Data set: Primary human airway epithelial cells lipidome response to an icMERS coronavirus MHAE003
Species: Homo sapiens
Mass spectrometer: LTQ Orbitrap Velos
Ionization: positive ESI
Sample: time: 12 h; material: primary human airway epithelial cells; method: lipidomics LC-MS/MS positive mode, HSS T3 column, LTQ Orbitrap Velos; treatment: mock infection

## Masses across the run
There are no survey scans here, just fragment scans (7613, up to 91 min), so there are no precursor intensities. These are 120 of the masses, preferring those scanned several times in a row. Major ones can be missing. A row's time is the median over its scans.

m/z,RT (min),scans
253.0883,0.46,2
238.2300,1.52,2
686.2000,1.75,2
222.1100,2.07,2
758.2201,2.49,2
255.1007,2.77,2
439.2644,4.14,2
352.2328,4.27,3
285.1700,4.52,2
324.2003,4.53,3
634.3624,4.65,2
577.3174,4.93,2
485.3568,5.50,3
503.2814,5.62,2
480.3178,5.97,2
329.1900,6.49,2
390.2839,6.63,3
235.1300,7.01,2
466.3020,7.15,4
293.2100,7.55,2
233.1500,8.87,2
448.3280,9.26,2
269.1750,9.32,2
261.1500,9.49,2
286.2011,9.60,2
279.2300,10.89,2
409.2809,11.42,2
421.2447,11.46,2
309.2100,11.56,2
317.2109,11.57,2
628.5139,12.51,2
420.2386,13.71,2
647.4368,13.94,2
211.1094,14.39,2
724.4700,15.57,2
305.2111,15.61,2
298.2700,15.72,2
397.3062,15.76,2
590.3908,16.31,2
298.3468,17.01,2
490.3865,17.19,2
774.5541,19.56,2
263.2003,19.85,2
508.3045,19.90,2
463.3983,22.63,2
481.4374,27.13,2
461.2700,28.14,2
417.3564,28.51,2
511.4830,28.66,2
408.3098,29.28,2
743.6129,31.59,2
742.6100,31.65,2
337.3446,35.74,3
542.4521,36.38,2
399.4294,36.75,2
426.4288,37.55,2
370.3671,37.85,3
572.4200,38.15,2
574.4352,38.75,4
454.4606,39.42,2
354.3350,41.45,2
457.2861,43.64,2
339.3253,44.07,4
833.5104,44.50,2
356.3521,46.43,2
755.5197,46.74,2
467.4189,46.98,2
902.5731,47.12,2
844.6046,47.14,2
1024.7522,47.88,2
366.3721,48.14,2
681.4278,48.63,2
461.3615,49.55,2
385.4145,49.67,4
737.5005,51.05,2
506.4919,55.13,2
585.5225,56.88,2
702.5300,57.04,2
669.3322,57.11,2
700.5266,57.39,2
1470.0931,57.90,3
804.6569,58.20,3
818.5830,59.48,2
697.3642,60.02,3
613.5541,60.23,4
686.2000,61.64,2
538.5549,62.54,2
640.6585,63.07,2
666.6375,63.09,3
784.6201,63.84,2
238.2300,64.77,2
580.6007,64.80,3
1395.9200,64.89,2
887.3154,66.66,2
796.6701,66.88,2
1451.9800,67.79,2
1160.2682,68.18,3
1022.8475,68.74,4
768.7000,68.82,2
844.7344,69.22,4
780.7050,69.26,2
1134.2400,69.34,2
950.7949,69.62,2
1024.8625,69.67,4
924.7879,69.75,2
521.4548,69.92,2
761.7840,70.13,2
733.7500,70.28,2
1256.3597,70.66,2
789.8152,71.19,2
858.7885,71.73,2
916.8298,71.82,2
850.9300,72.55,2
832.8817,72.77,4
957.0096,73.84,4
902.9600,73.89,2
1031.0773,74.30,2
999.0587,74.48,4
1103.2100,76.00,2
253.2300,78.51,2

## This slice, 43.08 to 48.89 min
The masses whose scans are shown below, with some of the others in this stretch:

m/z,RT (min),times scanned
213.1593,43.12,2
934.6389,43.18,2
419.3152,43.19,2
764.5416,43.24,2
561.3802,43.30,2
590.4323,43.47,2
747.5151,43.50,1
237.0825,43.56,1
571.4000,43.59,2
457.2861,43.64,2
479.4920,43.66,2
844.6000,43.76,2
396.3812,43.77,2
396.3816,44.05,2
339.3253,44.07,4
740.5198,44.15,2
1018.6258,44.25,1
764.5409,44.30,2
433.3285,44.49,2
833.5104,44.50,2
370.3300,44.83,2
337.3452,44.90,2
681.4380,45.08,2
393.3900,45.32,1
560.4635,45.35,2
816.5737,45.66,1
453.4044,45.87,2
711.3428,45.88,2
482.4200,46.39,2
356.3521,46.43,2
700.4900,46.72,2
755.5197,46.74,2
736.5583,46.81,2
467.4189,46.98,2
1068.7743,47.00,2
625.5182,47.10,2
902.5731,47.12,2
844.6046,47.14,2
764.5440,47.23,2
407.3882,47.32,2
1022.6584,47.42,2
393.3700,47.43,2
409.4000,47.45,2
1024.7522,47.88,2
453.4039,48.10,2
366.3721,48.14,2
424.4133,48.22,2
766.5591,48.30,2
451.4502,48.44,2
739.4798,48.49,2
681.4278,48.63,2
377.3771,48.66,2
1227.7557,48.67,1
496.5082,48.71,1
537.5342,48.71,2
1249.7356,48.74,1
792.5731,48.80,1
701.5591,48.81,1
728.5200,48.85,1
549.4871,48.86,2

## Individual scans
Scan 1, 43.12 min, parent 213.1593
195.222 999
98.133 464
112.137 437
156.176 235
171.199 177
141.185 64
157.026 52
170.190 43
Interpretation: Best ion formula, uncertain: C11H21N2O2+. Some main peaks are unassigned, so the spectrum may be mixed.

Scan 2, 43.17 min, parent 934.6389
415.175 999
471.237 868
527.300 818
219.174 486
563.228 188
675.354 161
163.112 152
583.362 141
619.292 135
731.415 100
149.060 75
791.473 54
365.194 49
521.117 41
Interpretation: Tentatively CC(C)(C)c1cc(CCC(=O)OCC(CO)(COC(=O)CCc2cc(C(C)(C)C)c(O)c(C(C)(C)C)c2)COC(=O)CCc2cc(C(C)(C)C)c(O)c(C(C)(C)C)c2)cc(C(C)(C)C)c1O (C56H84O10, [M+NH4]+). Estimated probability 0.68.
Ranked candidates for C56H84O10 [M+NH4]+:
  CC(C)(C)c1cc(CCC(=O)OCC(CO)(COC(=O)CCc2cc(C(C)(C)C)c(O)c(C(C)(C)C)c2)COC(=O)CCc2cc(C(C)(C)C)c(O)c(C(C)(C)C)c2)cc(C(C)(C)C)c1O (68%)
  none of these (32%)
Peaks:
  m/z 149.060 C9H9O2+
  m/z 163.112 C11H15O+
  m/z 219.174 C15H23O+
  m/z 365.194 C20H29O6+
  m/z 415.175 C23H27O7+
  m/z 471.237 C27H35O7+
  m/z 527.300 C31H43O7+
  m/z 583.362 C35H51O7+
  m/z 791.473 C47H67O10+

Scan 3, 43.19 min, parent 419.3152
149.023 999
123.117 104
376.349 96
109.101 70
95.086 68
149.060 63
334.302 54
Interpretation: C26H43O4+; most likely C26H42O4 as [M+H]+. No structure assigned. Estimated probability 0.89. Class: Benzene and substituted derivatives.
Peaks:
  m/z 95.086 C7H11+
  m/z 109.101 C8H13+
  m/z 123.117 C9H15+
  m/z 149.023 C8H5O3+
  m/z 149.060 C9H9O2+

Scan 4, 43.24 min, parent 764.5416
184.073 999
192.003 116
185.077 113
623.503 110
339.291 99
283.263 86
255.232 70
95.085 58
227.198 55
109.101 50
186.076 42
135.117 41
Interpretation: A weak lead: PS 34:0, C40H78NO10P, [M+H]+. Estimated probability 0.58.
Peaks:
  m/z 95.085 C7H11+
  m/z 109.101 C8H13+
  m/z 135.117 C10H15+
  m/z 184.073 C5H15NO4P+
  m/z 255.232 C16H31O2+
  m/z 283.263 C18H35O2+
  m/z 623.503 C34H72O7P+

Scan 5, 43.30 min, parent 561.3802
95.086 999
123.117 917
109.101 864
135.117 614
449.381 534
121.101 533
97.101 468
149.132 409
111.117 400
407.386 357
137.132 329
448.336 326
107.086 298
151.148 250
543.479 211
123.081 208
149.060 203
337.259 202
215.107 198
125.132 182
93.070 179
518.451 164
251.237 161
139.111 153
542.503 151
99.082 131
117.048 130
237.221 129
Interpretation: By mass alone: 151.148 C11H19+, 149.132 C11H17+, 137.132 C10H17+, 135.117 C10H15+, 125.132 C9H17+, 123.117 C9H15+, 121.101 C9H13+, 111.117 C8H15+, 109.101 C8H13+, 107.086 C8H11+, 97.101 C7H13+, 95.086 C7H11+, 93.070 C7H9+. Tentative formulas, best first: C33H53O7+ 0.15. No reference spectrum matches.

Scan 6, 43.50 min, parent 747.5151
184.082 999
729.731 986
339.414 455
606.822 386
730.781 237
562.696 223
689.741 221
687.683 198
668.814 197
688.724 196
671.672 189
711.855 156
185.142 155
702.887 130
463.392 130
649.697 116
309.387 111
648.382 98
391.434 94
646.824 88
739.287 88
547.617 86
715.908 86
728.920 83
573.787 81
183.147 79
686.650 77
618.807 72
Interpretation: Best ion formula, uncertain: C40H76O10P+. Another ion of the same compound would help confirm this.

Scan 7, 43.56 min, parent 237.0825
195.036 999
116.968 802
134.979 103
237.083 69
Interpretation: Reads as inorganic or metal-containing ion. Estimated probability 0.93.

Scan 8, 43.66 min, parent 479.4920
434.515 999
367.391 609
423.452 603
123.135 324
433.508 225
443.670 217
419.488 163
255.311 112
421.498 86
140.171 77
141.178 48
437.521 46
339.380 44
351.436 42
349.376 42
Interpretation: Ion formula C31H63N2O+; adduct and structure open. A better scan would help confirm this. Some main peaks are unassigned, so the spectrum may be mixed.

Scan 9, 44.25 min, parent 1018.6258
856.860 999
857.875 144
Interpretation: Best ion formula, uncertain: C50H93NNaO18+. A better scan would help confirm this.

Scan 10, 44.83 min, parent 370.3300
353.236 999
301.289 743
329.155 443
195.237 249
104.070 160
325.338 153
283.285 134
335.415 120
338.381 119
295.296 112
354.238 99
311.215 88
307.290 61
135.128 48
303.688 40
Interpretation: Best ion formula, uncertain: C22H44NO3+. Some main peaks are unassigned, so the spectrum may be mixed.

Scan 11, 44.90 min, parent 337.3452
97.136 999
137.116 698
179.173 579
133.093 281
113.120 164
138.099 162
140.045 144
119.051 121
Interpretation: Ion formula C23H45O+; adduct and structure open. A better scan would help confirm this. Some main peaks are unassigned, so the spectrum may be mixed.

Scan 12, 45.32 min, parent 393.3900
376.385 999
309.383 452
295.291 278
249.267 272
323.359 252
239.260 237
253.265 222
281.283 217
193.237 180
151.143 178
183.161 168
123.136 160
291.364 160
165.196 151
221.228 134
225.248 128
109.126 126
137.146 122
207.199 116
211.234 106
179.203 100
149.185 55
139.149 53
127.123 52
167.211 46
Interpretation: By mass alone: 139.149 C10H19+, 127.123 C7H15N2+. No formula scored well. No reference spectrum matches.

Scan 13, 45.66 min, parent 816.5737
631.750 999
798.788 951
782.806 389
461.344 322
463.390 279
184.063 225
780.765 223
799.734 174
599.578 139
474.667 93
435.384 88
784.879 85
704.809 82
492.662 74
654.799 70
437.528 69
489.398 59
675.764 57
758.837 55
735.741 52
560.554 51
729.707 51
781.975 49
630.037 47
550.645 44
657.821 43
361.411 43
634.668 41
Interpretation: Ion formula C44H83NO10P+; adduct and structure open. A better scan would help confirm this. Some main peaks are unassigned, so the spectrum may be mixed.

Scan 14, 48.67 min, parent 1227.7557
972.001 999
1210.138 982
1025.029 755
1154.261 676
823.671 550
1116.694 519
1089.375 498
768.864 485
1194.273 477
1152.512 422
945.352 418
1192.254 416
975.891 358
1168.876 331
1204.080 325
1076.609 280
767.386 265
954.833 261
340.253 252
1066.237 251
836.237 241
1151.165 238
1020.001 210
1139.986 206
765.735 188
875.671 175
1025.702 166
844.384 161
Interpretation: Best ion formula, uncertain: C60H111N2O23+. Another ion of the same compound would help confirm this. Some main peaks are unassigned, so the spectrum may be mixed.

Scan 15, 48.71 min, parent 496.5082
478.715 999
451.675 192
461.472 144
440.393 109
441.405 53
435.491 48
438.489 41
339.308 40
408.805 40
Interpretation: Best ion formula, uncertain: C32H66NO2+. A better scan would help confirm this.

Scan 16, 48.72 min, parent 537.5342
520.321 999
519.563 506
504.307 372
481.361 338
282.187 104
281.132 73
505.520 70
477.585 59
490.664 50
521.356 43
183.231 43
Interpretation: Best ion formula, uncertain: C34H69N2O2+. A better scan would help confirm this. Some main peaks are unassigned, so the spectrum may be mixed.

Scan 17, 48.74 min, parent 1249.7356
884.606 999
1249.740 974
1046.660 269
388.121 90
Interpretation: Tentatively CCCCCCCCCCCCCC=CC(O)C(COC1OC(CO)C(OC2OC(CO)C(OC3OC(CO)C(O)C(O)C3NC(C)=O)C(OC3OC(CO)C(O)C(O)C3O)C2O)C(O)C1O)NC(=O)CCCCCCCCCCCCCCC or a related isomer (C60H110N2O23, [M+Na]+). Estimated probability 0.52. Class: Sphingolipids.
Peaks:
  m/z 1046.660 C52H97NNaO18+
  m/z 1249.740 C60H110N2NaO23+ precursor

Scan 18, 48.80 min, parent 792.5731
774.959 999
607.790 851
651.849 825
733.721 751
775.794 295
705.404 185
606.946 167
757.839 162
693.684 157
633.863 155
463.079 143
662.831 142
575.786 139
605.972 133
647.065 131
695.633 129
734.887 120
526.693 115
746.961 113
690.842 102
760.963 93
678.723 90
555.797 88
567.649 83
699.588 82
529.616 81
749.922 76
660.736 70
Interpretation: Best ion formula, uncertain: C42H83NO10P+. Some main peaks are unassigned, so the spectrum may be mixed.

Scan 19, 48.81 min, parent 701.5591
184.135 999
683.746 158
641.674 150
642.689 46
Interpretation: Best ion formula, uncertain: C39H78N2O6P+. A better scan would help confirm this.

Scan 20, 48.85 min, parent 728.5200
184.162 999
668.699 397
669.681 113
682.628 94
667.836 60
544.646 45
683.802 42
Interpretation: Best ion formula, uncertain: C40H75NO8P+. A better scan would help confirm this. Some main peaks are unassigned, so the spectrum may be mixed.

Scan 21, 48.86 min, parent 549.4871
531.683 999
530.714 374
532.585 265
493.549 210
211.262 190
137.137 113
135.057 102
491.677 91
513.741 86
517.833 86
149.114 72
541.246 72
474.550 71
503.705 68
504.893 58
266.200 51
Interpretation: Ion formula C35H65O4+; adduct and structure open. A better scan would help confirm this.

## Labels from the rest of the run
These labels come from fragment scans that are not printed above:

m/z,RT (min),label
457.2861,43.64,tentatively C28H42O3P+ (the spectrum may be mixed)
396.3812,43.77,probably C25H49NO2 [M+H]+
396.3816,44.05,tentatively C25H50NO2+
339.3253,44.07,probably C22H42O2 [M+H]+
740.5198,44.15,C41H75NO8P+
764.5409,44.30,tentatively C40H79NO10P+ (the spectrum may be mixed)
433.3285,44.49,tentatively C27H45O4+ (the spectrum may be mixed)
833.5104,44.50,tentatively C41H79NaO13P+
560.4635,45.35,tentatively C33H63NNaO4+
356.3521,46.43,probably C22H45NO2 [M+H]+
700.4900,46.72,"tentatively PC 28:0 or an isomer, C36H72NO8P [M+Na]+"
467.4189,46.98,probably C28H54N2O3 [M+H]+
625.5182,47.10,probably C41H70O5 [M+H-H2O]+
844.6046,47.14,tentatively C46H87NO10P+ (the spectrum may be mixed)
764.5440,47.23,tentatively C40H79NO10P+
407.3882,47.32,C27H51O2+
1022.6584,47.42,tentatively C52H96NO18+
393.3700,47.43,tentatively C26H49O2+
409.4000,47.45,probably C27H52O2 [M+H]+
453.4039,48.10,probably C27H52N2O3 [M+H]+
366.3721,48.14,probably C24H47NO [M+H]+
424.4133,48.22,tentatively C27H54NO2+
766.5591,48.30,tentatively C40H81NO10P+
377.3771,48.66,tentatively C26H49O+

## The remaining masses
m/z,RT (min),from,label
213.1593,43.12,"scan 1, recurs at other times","tentatively C11H21N2O2+ (the spectrum may be mixed) (perhaps background, or a peak's tail)"
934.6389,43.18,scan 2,"tentatively CC(C)(C)c1cc(CCC(=O)OCC(CO)(COC(=O)CCc2cc(C(C)(C)C)c(O)c(C(C)(C)C)c2)COC(=O)CCc2cc(C(C)(C)C)c(O)c(C(C)(C)C)c2)cc(C(C)(C)C)c1O, C56H84O10 [M+NH4]+, usually a lab contaminant"
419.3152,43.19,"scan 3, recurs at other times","probably C26H42O4 [M+H]+ (perhaps background, or a peak's tail)"
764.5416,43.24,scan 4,"tentatively PS 34:0, C40H78NO10P [M+H]+"
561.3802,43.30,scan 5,unlabelled
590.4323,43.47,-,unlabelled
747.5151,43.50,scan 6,tentatively C40H76O10P+
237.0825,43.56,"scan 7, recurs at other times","probably an inorganic or metal-containing ion (perhaps background, or a peak's tail)"
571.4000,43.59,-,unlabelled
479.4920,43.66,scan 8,probably C31H63N2O+ (the spectrum may be mixed)
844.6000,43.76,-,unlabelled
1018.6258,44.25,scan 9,tentatively C50H93NNaO18+
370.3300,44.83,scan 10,tentatively C22H44NO3+ (the spectrum may be mixed)
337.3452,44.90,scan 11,probably C23H45O+ (the spectrum may be mixed)
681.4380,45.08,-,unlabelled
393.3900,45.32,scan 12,unlabelled
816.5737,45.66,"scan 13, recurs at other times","probably C44H83NO10P+ (the spectrum may be mixed) (perhaps background, or a peak's tail)"
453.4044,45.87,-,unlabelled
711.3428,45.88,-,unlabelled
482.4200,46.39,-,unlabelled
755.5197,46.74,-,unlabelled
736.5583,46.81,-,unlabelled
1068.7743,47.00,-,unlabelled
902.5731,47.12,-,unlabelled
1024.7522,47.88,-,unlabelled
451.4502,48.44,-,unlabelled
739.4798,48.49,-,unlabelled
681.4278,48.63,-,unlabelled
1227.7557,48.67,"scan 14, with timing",probably [M+H]+ of the molecule that gives 1249.7356 (C60H110N2O23)
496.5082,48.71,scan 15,tentatively C32H66NO2+
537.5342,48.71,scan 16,tentatively C34H69N2O2+ (the spectrum may be mixed)
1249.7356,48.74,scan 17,"tentatively CCCCCCCCCCCCCC=CC(O)C(COC1OC(CO)C(OC2OC(CO)C(OC3OC(CO)C(O)C(O)C3NC(C)=O)C(OC3OC(CO)C(O)C(O)C3O)C2O)C(O)C1O)NC(=O)CCCCCCCCCCCCCCC or an isomer, C60H110N2O23 [M+Na]+"
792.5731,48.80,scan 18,tentatively C42H83NO10P+ (the spectrum may be mixed)
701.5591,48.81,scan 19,tentatively C39H78N2O6P+
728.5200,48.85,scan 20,tentatively C40H75NO8P+ (the spectrum may be mixed)
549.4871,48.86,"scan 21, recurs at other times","probably C35H65O4+ (perhaps background, or a peak's tail)"

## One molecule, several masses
- At 48.74 min, 2 masses probably come from one molecule, tentatively CCCCCCCCCCCCCC=CC(O)C(COC1OC(CO)C(OC2OC(CO)C(OC3OC(CO)C(O)C(O)C3NC(C)=O)C(OC3OC(CO)C(O)C(O)C3O)C2O)C(O)C1O)NC(=O)CCCCCCCCCCCCCCC or an isomer (C60H110N2O23): 1249.7356 [M+Na]+ and 1227.7557 [M+H]+.